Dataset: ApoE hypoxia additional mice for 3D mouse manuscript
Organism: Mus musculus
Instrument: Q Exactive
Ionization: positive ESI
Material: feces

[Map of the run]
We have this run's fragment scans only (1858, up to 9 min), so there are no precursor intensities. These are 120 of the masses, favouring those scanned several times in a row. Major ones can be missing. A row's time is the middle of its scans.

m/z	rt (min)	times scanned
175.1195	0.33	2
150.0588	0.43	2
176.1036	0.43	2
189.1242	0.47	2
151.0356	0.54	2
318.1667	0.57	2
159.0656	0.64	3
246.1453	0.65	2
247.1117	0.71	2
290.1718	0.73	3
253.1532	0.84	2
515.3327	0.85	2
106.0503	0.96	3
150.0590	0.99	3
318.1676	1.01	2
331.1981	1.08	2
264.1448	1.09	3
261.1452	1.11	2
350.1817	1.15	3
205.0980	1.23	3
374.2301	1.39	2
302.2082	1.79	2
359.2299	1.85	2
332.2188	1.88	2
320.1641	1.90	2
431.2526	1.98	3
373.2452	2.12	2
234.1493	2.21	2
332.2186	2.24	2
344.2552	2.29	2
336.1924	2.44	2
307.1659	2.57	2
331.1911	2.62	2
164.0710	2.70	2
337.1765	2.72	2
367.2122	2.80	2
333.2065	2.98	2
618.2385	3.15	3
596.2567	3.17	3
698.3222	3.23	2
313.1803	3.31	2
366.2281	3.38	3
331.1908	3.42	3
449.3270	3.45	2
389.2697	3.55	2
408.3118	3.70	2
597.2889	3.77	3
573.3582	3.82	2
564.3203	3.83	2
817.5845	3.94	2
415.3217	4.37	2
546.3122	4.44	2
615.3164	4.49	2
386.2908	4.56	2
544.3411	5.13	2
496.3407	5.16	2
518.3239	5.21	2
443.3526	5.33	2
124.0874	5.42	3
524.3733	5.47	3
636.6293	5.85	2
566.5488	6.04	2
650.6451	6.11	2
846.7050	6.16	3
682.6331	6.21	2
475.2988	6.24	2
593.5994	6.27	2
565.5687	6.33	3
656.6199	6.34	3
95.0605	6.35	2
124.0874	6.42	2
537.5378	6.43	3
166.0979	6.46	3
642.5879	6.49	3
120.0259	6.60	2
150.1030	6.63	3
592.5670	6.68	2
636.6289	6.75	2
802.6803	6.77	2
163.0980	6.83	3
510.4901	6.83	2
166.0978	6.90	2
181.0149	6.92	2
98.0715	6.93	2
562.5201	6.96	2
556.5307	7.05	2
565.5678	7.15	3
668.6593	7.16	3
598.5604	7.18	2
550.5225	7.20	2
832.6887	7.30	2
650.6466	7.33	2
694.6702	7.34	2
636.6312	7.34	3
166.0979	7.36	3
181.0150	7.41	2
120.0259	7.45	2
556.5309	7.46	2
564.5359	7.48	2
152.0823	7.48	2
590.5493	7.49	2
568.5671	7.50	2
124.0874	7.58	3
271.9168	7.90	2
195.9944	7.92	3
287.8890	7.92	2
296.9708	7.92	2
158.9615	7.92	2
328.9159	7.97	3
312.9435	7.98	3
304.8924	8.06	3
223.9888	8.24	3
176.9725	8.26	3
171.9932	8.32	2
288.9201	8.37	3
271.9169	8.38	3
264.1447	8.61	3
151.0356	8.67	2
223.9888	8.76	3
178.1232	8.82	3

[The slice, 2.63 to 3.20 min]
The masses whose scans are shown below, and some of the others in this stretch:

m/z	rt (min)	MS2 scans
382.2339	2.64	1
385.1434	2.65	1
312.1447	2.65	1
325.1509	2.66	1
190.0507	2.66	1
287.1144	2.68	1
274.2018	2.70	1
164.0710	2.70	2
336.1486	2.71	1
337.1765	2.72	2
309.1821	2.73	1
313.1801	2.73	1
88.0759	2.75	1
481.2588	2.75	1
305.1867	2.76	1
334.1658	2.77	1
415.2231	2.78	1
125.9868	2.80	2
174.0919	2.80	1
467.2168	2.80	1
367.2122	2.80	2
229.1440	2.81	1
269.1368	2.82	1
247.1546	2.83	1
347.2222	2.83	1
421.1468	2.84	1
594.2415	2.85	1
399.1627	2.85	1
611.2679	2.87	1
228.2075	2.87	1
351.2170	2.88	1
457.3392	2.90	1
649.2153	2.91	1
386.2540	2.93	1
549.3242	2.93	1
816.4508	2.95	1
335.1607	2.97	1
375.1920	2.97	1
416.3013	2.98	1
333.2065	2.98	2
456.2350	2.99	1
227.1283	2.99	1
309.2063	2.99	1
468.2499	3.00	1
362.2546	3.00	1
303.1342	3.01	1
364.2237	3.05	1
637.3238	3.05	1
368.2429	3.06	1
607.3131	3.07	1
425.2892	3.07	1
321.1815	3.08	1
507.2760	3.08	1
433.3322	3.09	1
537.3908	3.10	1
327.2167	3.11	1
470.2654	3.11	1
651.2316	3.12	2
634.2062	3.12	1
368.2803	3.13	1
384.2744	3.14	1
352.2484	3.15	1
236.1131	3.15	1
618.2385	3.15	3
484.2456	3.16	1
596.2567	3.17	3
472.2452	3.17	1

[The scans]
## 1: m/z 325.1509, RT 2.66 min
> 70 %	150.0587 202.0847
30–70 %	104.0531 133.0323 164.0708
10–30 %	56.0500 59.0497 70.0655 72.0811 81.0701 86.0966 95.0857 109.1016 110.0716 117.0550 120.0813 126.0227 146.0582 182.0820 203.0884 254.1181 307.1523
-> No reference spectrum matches. No formula scored well. Small ions: 120.0813 C8H10N+, 117.0550 C5H9O3+, 110.0716 C5H8N3+, 109.1016 C8H13+, 95.0857 C7H11+, 86.0966 C5H12N+, 81.0701 C6H9+, 72.0811 C4H10N+, 70.0655 C4H8N+, 59.0497 C3H7O+, 56.0500 C3H6N+. Often a marker: 110.0716 (histidine immonium), 86.0966 (leucine or isoleucine immonium), 70.0655 (proline immonium); isomers are possible.

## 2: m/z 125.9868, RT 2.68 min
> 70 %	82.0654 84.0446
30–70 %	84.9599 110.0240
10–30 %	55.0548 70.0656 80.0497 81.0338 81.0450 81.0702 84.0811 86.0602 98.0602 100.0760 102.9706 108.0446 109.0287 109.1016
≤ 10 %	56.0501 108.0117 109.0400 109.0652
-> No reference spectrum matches. No formula scored well.

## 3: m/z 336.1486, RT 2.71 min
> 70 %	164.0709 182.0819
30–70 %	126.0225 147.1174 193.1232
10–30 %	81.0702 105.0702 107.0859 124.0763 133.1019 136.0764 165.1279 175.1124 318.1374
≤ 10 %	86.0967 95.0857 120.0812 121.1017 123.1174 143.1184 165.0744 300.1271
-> Tentatively the lipid FA 12:2;O2 amide of taurine (C14H25NO6S, [M+H]+).
Assigned peaks:
- 318.1374 C14H24NO5S+ (H2O lost)
- 300.1271 C14H22NO4S+ (2 H2O lost)
- 193.1232 C12H17O2+
- 182.0819 C9H12NO3+
- 175.1124 C12H15O+
- 165.1279 C11H17O+
- 164.0709 C9H10NO2+
- 147.1174 C11H15+
- 136.0764 C8H10NO+
- 133.1019 C10H13+
- 126.0225 C2H8NO3S+
- 124.0763 C7H10NO+
- 123.1174 C9H15+
- 121.1017 C9H13+
- 120.0812 C8H10N+
- 107.0859 C8H11+
- 105.0702 C8H9+
- 95.0857 C7H11+
- 86.0967 C5H12N+
- 81.0702 C6H9+

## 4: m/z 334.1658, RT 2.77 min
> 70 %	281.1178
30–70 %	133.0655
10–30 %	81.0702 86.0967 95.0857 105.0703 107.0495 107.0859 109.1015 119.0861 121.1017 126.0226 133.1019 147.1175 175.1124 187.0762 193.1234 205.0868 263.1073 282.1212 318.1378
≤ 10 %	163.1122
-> C18H24NO5+; most likely C18H20O5 as [M+NH4]+. No structure assigned.
Assigned peaks:
- 281.1178 C18H17O3+ (2 H2O + NH3 lost)
- 263.1073 C18H15O2+
- 205.0868 C12H13O3+
- 193.1234 C12H17O2+
- 187.0762 C12H11O2+
- 175.1124 C12H15O+
- 163.1122 C11H15O+
- 147.1175 C11H15+
- 133.1019 C10H13+
- 133.0655 C9H9O+
- 121.1017 C9H13+
- 119.0861 C9H11+
- 109.1015 C8H13+
- 107.0859 C8H11+
- 107.0495 C7H7O+
- 105.0703 C8H9+
- 95.0857 C7H11+
- 81.0702 C6H9+
Chance of each structure for C18H20O5 [M+NH4]+:
- 0.13 O=C(O)C(Cc1cccc(O)c1)C(CO)Cc1cccc(O)c1 (in silico)
- 0.87 something else

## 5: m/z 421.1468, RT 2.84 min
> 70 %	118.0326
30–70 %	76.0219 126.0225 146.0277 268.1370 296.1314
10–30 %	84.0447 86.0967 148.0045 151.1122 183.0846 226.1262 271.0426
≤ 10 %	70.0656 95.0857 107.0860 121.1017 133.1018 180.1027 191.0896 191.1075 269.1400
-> Tentative composition C16H25N2O11+. The call may need more than this one scan.

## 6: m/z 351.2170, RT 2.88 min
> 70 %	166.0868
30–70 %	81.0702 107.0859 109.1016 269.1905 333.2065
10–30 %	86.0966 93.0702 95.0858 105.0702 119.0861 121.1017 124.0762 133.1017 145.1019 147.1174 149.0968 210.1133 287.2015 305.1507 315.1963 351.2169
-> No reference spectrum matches. No formula scored well. Precursor loses H2O to 333.2065, 2 H2O to 315.1963, CH2O2 + H2O to 287.2015. Small ions: 149.0968 C10H13O+, 147.1174 C11H15+, 145.1019 C11H13+, 133.1017 C10H13+, 124.0762 C7H10NO+, 121.1017 C9H13+, 119.0861 C9H11+, 109.1016 C8H13+, 107.0859 C8H11+, 105.0702 C8H9+, 95.0858 C7H11+, 93.0702 C7H9+, 86.0966 C5H12N+, 81.0702 C6H9+. Often a marker: 86.0966 (leucine or isoleucine immonium); isomers are possible.

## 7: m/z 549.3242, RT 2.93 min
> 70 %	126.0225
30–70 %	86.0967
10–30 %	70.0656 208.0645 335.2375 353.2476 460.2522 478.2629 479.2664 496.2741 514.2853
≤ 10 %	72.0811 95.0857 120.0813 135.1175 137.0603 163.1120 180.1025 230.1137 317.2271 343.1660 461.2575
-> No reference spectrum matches. No formula scored well. Small ions: 163.1120 C11H15O+, 137.0603 C8H9O2+, 135.1175 C10H15+, 120.0813 C8H10N+, 95.0857 C7H11+, 86.0967 C5H12N+, 72.0811 C4H10N+, 70.0656 C4H8N+. Often a marker: 86.0967 (leucine or isoleucine immonium), 70.0656 (proline immonium); isomers are possible.

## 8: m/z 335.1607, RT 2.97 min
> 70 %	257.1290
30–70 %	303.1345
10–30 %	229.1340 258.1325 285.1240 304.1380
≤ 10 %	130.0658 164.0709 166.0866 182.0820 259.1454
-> C17H23N2O5+; most likely C17H22N2O5 as [M+H]+. No structure assigned.
Assigned peaks:
- 303.1345 C16H19N2O4+ (CH4O lost)
- 285.1240 C16H17N2O3+
- 259.1454 C15H19N2O2+ (C2H4O3 lost)
- 257.1290 C15H17N2O2+ (C2H6O3 lost)
- 229.1340 C14H17N2O+
- 166.0866 C9H12NO2+
- 164.0709 C9H10NO2+
- 130.0658 C9H8N+

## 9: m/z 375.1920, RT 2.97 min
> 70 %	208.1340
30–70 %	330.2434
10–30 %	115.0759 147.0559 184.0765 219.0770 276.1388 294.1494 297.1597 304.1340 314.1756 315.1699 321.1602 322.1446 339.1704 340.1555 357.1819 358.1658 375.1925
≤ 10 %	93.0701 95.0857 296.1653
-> Composition C20H27N2O5+; not identified further.
Assigned peaks:
- 375.1925 C20H27N2O5+ precursor
- 358.1658 C20H24NO5+ (NH3 lost)
- 357.1819 C20H25N2O4+ (H2O lost)
- 340.1555 C20H22NO4+ (H2O + NH3 lost)
- 339.1704 C20H23N2O3+ (2 H2O lost)
- 322.1446 C20H20NO3+ (2 H2O + NH3 lost)
- 321.1602 C20H21N2O2+ (3 H2O lost)
- 314.1756 C19H24NO3+ (CH3NO2 lost)
- 304.1340 C20H18NO2+
- 297.1597 C18H21N2O2+ (C2H6O3 lost)
- 296.1653 C19H22NO2+ (CH5NO3 lost)
- 294.1494 C19H20NO2+
- 276.1388 C19H18NO+
- 219.0770 C11H11N2O3+
- 208.1340 C12H18NO2+
- 184.0765 C12H10NO+
- 147.0559 C8H7N2O+
- 115.0759 C6H11O2+
- 95.0857 C7H11+
- 93.0701 C7H9+

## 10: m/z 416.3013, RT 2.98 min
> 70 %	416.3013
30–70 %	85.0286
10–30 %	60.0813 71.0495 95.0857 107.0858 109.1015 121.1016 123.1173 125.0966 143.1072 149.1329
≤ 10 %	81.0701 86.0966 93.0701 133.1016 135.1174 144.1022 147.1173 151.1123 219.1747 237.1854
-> [M+H]+ of CAR 15:1;O2, C22H41NO6 (rule-based lipid annotation).
Assigned peaks:
- 416.3013 C22H42NO6+ precursor
- 237.1854 C15H25O2+
- 219.1747 C15H23O+
- 151.1123 C10H15O+
- 149.1329 C11H17+
- 147.1173 C11H15+
- 144.1022 C7H14NO2+
- 143.1072 C8H15O2+
- 135.1174 C10H15+
- 133.1016 C10H13+
- 125.0966 C8H13O+
- 123.1173 C9H15+
- 121.1016 C9H13+
- 109.1015 C8H13+
- 107.0858 C8H11+
- 95.0857 C7H11+
- 93.0701 C7H9+
- 86.0966 C5H12N+
- 85.0286 C4H5O2+
- 81.0701 C6H9+
- 71.0495 C4H7O+
- 60.0813 C3H10N+

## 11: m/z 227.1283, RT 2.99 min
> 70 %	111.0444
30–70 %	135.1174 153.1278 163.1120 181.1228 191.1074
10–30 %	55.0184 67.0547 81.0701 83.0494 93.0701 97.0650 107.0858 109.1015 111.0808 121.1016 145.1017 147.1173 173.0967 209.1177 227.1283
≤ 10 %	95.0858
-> Composition C12H19O4+; not identified further. May be an in-source fragment.
Assigned peaks:
- 227.1283 C12H19O4+ precursor
- 209.1177 C12H17O3+ (H2O lost)
- 191.1074 C12H15O2+ (2 H2O lost)
- 181.1228 C11H17O2+ (CH2O2 lost)
- 173.0967 C12H13O+ (3 H2O lost)
- 163.1120 C11H15O+ (CH2O2 + H2O lost)
- 153.1278 C10H17O+ (C2H2O3 lost)
- 147.1173 C11H15+ (CH4O4 lost)
- 145.1017 C11H13+
- 135.1174 C10H15+ (C2H4O4 lost)
- 121.1016 C9H13+
- 111.0808 C7H11O+
- 111.0444 C6H7O2+
- 109.1015 C8H13+
- 107.0858 C8H11+
- 97.0650 C6H9O+
- 95.0858 C7H11+
- 93.0701 C7H9+
- 83.0494 C5H7O+
- 81.0701 C6H9+
- 67.0547 C5H7+
- 55.0184 C3H3O+

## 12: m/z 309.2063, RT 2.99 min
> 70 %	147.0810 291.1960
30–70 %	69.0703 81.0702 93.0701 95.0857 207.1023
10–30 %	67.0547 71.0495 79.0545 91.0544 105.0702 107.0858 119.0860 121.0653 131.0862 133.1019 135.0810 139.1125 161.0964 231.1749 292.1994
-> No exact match. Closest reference: FA 18:2;O3 ([M+H-2H2O]+ 293.2111), shifted by +15.9949 (+O). That gives C18H29O4+. Treat the relationship as a lead only.
Assigned peaks:
- 291.1960 C18H27O3+ (H2O lost)
- 161.0964 C11H13O+
- 147.0810 C10H11O+
- 139.1125 C9H15O+
- 135.0810 C9H11O+
- 133.1019 C10H13+
- 131.0862 C10H11+
- 121.0653 C8H9O+
- 119.0860 C9H11+
- 107.0858 C8H11+
- 105.0702 C8H9+
- 95.0857 C7H11+
- 93.0701 C7H9+
- 91.0544 C7H7+
- 81.0702 C6H9+
- 79.0545 C6H7+
- 71.0495 C4H7O+
- 69.0703 C5H9+
- 67.0547 C5H7+

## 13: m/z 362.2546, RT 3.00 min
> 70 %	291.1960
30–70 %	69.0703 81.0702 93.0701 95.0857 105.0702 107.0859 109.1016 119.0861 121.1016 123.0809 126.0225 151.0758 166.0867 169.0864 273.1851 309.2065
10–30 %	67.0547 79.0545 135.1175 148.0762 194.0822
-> Composition C18H36NO6+; not identified further.
Assigned peaks:
- 309.2065 C18H29O4+ (2 H2O + NH3 lost)
- 291.1960 C18H27O3+
- 273.1851 C18H25O2+
- 194.0822 C10H12NO3+
- 169.0864 C9H13O3+
- 166.0867 C9H12NO2+
- 151.0758 C9H11O2+
- 135.1175 C10H15+
- 123.0809 C8H11O+
- 121.1016 C9H13+
- 119.0861 C9H11+
- 109.1016 C8H13+
- 107.0859 C8H11+
- 105.0702 C8H9+
- 95.0857 C7H11+
- 93.0701 C7H9+
- 81.0702 C6H9+
- 79.0545 C6H7+
- 69.0703 C5H9+
- 67.0547 C5H7+

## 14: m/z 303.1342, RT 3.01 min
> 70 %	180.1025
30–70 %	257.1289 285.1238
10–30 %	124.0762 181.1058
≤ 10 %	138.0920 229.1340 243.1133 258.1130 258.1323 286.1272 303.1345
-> Composition C16H19N2O4+; not identified further.
Assigned peaks:
- 303.1345 C16H19N2O4+ precursor
- 285.1238 C16H17N2O3+ (H2O lost)
- 257.1289 C15H17N2O2+ (CH2O2 lost)
- 243.1133 C14H15N2O2+ (C2H4O2 lost)
- 229.1340 C14H17N2O+ (C2H2O3 lost)
- 180.1025 C10H14NO2+
- 138.0920 C8H12NO+
- 124.0762 C7H10NO+

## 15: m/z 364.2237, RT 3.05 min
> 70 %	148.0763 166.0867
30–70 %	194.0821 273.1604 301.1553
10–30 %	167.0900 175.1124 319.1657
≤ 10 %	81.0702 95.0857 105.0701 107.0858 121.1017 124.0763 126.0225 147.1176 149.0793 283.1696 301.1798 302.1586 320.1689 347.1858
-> Tentative composition C19H30N3O4+.
Assigned peaks:
- 319.1657 C17H23N2O4+ (C2H7N lost)
- 301.1553 C17H21N2O3+
- 273.1604 C16H21N2O2+ (C3H9NO2 lost)
- 194.0821 C10H12NO3+
- 175.1124 C12H15O+
- 166.0867 C9H12NO2+
- 148.0763 C9H10NO+
- 147.1176 C11H15+
- 124.0763 C7H10NO+
- 121.1017 C9H13+
- 107.0858 C8H11+
- 105.0701 C8H9+
- 95.0857 C7H11+
- 81.0702 C6H9+

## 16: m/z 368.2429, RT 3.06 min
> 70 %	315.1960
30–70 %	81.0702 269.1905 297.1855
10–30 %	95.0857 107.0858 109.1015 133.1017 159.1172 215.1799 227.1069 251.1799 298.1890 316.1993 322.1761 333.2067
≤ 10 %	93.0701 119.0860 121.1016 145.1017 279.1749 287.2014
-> C20H34NO5+; most likely C20H30O5 as [M+NH4]+. No structure assigned.
Assigned peaks:
- 333.2067 C20H29O4+ (H2O + NH3 lost)
- 315.1960 C20H27O3+ (2 H2O + NH3 lost)
- 297.1855 C20H25O2+
- 287.2014 C19H27O2+
- 279.1749 C20H23O+
- 269.1905 C19H25O+
- 251.1799 C19H23+
- 215.1799 C16H23+
- 159.1172 C12H15+
- 145.1017 C11H13+
- 133.1017 C10H13+
- 121.1016 C9H13+
- 119.0860 C9H11+
- 109.1015 C8H13+
- 107.0858 C8H11+
- 95.0857 C7H11+
- 93.0701 C7H9+
- 81.0702 C6H9+

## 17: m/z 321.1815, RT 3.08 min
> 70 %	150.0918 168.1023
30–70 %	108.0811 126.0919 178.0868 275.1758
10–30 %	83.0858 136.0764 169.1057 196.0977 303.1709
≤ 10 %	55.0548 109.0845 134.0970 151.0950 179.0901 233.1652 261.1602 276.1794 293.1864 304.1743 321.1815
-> C17H25N2O4+; most likely C17H24N2O4 as [M+H]+. No structure assigned.
Assigned peaks:
- 321.1815 C17H25N2O4+ precursor
- 303.1709 C17H23N2O3+ (H2O lost)
- 293.1864 C16H25N2O3+ (CO lost)
- 275.1758 C16H23N2O2+ (CH2O2 lost)
- 233.1652 C14H21N2O+ (C3H4O3 lost)
- 196.0977 C10H14NO3+
- 178.0868 C10H12NO2+
- 168.1023 C9H14NO2+
- 150.0918 C9H12NO+
- 136.0764 C8H10NO+
- 134.0970 C9H12N+
- 126.0919 C7H12NO+
- 108.0811 C7H10N+
- 83.0858 C6H11+
- 55.0548 C4H7+

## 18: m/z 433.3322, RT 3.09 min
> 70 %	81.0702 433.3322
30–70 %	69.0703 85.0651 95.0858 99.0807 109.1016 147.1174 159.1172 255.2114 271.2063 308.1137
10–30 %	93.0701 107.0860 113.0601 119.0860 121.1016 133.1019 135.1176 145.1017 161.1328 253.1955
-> Level 4: C27H45O4+.
Assigned peaks:
- 433.3322 C27H45O4+ precursor
- 271.2063 C19H27O+
- 255.2114 C19H27+
- 161.1328 C12H17+
- 159.1172 C12H15+
- 147.1174 C11H15+
- 145.1017 C11H13+
- 135.1176 C10H15+
- 133.1019 C10H13+
- 121.1016 C9H13+
- 119.0860 C9H11+
- 113.0601 C6H9O2+
- 109.1016 C8H13+
- 107.0860 C8H11+
- 99.0807 C6H11O+
- 95.0858 C7H11+
- 93.0701 C7H9+
- 85.0651 C5H9O+
- 81.0702 C6H9+
- 69.0703 C5H9+

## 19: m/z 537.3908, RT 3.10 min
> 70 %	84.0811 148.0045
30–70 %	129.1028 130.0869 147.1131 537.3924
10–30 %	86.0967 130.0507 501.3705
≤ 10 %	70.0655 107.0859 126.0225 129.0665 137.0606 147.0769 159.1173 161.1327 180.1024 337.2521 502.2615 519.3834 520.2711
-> C30H53N2O6+; most likely C30H52N2O6 as [M+H]+. No structure assigned. Likely class: Steroids and steroid derivatives.
Assigned peaks:
- 537.3924 C30H53N2O6+ precursor
- 501.3705 C30H49N2O4+ (2 H2O lost)
- 180.1024 C10H14NO2+
- 161.1327 C12H17+
- 159.1173 C12H15+
- 147.1131 C6H15N2O2+
- 147.0769 C5H11N2O3+
- 137.0606 C8H9O2+
- 130.0869 C6H12NO2+
- 130.0507 C5H8NO3+
- 129.1028 C6H13N2O+
- 129.0665 C5H9N2O2+
- 107.0859 C8H11+
- 86.0967 C5H12N+
- 84.0811 C5H10N+
- 70.0655 C4H8N+
Chance of each structure for C30H52N2O6 [M+H]+:
- 0.07 Lys-bMCA, CC(CCC(=O)NC(CCCCN)C(=O)O)C1CCC2C3C(O)C(O)C4CC(O)CCC4(C)C3CCC12C (in silico)
- 0.05 Lys-CA, CC(CCC(=O)NC(CCCCN)C(=O)O)C1CCC2C3C(O)CC4CC(O)CCC4(C)C3CC(O)C12C
- 0.88 something else

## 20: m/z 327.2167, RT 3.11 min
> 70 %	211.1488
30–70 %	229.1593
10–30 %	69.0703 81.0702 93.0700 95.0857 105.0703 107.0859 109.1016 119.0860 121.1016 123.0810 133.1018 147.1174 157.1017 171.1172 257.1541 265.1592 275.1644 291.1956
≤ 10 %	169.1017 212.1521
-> Composition C18H31O5+; not identified further.
Assigned peaks:
- 291.1956 C18H27O3+ (2 H2O lost)
- 275.1644 C17H23O3+
- 257.1541 C17H21O2+
- 229.1593 C16H21O+
- 211.1488 C16H19+
- 171.1172 C13H15+
- 169.1017 C13H13+
- 157.1017 C12H13+
- 147.1174 C11H15+
- 133.1018 C10H13+
- 123.0810 C8H11O+
- 121.1016 C9H13+
- 119.0860 C9H11+
- 109.1016 C8H13+
- 107.0859 C8H11+
- 105.0703 C8H9+
- 95.0857 C7H11+
- 93.0700 C7H9+
- 81.0702 C6H9+
- 69.0703 C5H9+

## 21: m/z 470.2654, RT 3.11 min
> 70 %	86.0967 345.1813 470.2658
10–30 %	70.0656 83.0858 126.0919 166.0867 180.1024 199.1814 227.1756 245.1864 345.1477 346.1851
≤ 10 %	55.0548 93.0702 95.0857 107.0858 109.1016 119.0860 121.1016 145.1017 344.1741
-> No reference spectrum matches. Tentative formulas, best first: C26H36N3O5+, score 0.23. Small ions: 145.1017 C11H13+, 126.0919 C7H12NO+, 121.1016 C9H13+, 119.0860 C9H11+, 109.1016 C8H13+, 107.0858 C8H11+, 95.0857 C7H11+, 93.0702 C7H9+, 86.0967 C5H12N+, 83.0858 C6H11+, 70.0656 C4H8N+, 55.0548 C4H7+. Often a marker: 86.0967 (leucine or isoleucine immonium); isomers are possible.

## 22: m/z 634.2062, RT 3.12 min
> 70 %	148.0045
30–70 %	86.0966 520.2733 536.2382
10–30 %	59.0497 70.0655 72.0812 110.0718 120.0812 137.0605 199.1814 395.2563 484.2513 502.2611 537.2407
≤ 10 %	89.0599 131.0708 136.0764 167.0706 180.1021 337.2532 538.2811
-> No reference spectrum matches. No formula scored well. Small ions: 137.0605 C8H9O2+, 131.0708 C6H11O3+, 120.0812 C8H10N+, 110.0718 C5H8N3+, 89.0599 C4H9O2+, 86.0966 C5H12N+, 72.0812 C4H10N+, 70.0655 C4H8N+, 59.0497 C3H7O+. Often a marker: 86.0966 (leucine or isoleucine immonium), 70.0655 (proline immonium); isomers are possible.

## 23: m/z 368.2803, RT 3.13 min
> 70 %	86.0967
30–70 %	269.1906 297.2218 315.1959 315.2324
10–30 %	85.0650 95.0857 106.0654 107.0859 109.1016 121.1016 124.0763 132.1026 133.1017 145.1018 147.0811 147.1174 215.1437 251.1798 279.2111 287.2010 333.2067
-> Composition C21H38NO4+; not identified further. Likely class: Steroids and steroid derivatives.
Assigned peaks:
- 315.2324 C21H31O2+ (2 H2O + NH3 lost)
- 297.2218 C21H29O+
- 287.2010 C19H27O2+
- 279.2111 C21H27+
- 269.1906 C19H25O+
- 251.1798 C19H23+
- 147.1174 C11H15+
- 147.0811 C10H11O+
- 145.1018 C11H13+
- 133.1017 C10H13+
- 121.1016 C9H13+
- 109.1016 C8H13+
- 107.0859 C8H11+
- 95.0857 C7H11+
- 85.0650 C5H9O+

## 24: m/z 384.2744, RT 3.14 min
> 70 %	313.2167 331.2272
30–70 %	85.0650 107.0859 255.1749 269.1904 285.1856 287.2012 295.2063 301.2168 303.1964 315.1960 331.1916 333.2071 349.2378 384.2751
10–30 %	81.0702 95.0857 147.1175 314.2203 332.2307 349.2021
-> Composition C21H38NO5+; not identified further. Likely class: Steroids and steroid derivatives.
Assigned peaks:
- 384.2751 C21H38NO5+ precursor
- 349.2378 C21H33O4+ (H2O + NH3 lost)
- 331.2272 C21H31O3+ (2 H2O + NH3 lost)
- 313.2167 C21H29O2+
- 303.1964 C19H27O3+
- 301.2168 C20H29O2+
- 295.2063 C21H27O+
- 287.2012 C19H27O2+
- 285.1856 C19H25O2+
- 269.1904 C19H25O+
- 255.1749 C18H23O+
- 147.1175 C11H15+
- 107.0859 C8H11+
- 95.0857 C7H11+
- 85.0650 C5H9O+
- 81.0702 C6H9+

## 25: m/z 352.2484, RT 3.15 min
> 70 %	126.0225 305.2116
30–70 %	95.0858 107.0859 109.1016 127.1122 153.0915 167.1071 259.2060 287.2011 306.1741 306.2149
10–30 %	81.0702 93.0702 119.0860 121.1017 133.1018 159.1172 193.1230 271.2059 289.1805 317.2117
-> C20H34NO4+; most likely C20H30O4 as [M+NH4]+. No structure assigned.
Assigned peaks:
- 317.2117 C20H29O3+ (H2O + NH3 lost)
- 305.2116 C19H29O3+ (CH5NO lost)
- 289.1805 C18H25O3+
- 287.2011 C19H27O2+
- 271.2059 C19H27O+
- 259.2060 C18H27O+ (C2H7NO3 lost)
- 193.1230 C12H17O2+
- 167.1071 C10H15O2+
- 159.1172 C12H15+
- 153.0915 C9H13O2+
- 133.1018 C10H13+
- 127.1122 C8H15O+
- 121.1017 C9H13+
- 119.0860 C9H11+
- 109.1016 C8H13+
- 107.0859 C8H11+
- 95.0858 C7H11+
- 93.0702 C7H9+
- 81.0702 C6H9+
Chance of each structure for C20H30O4 [M+NH4]+:
- 0.14 9,13-Epidioxy-8(14)-abieten-18-oic acid, CC(C)C12C=C3CCC4C(C)(C(=O)O)CCCC4(C)C3(CC1)OO2
- 0.86 something else

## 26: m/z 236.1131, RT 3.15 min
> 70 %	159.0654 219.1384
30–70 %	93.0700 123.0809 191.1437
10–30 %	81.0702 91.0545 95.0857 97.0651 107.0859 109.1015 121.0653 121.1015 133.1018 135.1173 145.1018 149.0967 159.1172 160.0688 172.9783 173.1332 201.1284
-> Tentative composition C9H18NO6+. A better scan would help confirm this.

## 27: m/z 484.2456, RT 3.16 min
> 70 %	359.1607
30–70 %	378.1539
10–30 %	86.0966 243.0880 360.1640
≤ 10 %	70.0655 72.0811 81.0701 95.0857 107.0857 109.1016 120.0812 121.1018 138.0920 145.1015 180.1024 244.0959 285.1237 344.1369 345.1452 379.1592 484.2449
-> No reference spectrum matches. No formula scored well. Small ions: 95.0857 C7H11+, 86.0966 C5H12N+, 70.0655 C4H8N+.

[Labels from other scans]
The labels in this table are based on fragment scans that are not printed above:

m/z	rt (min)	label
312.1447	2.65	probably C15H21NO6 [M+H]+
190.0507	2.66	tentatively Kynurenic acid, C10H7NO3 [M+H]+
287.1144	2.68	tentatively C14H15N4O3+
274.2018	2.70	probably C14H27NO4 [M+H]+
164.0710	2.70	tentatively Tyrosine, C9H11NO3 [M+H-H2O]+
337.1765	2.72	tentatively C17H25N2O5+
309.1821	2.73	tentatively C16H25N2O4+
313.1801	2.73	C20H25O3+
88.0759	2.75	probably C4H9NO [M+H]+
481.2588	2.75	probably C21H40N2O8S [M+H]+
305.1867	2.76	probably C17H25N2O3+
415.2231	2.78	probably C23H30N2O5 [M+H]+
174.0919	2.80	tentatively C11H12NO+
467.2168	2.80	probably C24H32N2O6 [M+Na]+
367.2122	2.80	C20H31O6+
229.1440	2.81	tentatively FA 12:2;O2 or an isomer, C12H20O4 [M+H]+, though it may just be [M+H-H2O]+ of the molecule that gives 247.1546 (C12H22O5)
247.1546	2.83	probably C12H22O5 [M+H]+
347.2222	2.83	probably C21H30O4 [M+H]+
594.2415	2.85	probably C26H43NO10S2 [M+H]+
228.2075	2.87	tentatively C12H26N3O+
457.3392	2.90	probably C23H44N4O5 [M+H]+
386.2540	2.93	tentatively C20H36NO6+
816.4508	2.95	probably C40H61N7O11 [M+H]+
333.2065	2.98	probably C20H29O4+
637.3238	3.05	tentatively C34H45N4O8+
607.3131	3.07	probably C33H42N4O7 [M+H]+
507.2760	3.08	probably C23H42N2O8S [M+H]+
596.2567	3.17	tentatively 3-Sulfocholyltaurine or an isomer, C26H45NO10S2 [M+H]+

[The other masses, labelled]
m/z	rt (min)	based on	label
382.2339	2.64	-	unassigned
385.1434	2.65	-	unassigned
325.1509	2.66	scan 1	unassigned
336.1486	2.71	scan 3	tentatively FA 12:2;O2 amide of taurine, C14H25NO6S [M+H]+
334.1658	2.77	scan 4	probably C18H20O5 [M+NH4]+
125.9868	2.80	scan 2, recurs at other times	unassigned (perhaps background, or a peak's tail)
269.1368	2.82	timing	probably [M+Na]+ of the molecule that gives 247.1546 (C12H22O5)
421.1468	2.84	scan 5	tentatively C16H25N2O11+
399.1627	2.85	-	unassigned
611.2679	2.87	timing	probably [M+NH4]+ of the molecule that gives 594.2415 (C26H43NO10S2)
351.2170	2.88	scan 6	unassigned
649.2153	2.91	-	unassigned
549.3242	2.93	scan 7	unassigned
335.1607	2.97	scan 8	probably C17H22N2O5 [M+H]+
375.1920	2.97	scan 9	C20H27N2O5+
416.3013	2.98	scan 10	CAR 15:1;O2, C22H41NO6 [M+H]+
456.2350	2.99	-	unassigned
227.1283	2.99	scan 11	C12H19O4+
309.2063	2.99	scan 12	C18H29O4+
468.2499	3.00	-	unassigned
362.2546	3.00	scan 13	C18H36NO6+
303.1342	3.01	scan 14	C16H19N2O4+
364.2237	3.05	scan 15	tentatively C19H30N3O4+
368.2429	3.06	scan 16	probably C20H30O5 [M+NH4]+
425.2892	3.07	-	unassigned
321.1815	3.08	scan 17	probably C17H24N2O4 [M+H]+
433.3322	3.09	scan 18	C27H45O4+
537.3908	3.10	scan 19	probably C30H52N2O6 [M+H]+
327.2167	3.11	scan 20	C18H31O5+
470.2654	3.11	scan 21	unassigned
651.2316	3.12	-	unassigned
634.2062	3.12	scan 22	unassigned
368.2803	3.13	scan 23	C21H38NO4+
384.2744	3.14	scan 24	C21H38NO5+
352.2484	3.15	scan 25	probably C20H30O4 [M+NH4]+
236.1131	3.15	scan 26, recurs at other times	tentatively C9H18NO6+ (perhaps background, or a peak's tail)
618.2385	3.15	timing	probably [M+Na]+ of the molecule that gives 596.2567 (tentatively 3-Sulfocholyltaurine or an isomer)
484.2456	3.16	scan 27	unassigned
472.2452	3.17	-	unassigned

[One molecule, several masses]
- At 2.83 min, 2 masses probably come from one molecule, C12H22O5: 247.1546 [M+H]+ and 269.1368 [M+Na]+.
- At 2.85 min, 2 masses probably come from one molecule, C26H43NO10S2: 594.2415 [M+H]+ and 611.2679 [M+NH4]+.
- At 3.17 min, 2 masses probably come from one molecule, tentatively 3-Sulfocholyltaurine or an isomer (C26H45NO10S2): 596.2567 [M+H]+ and 618.2385 [M+Na]+.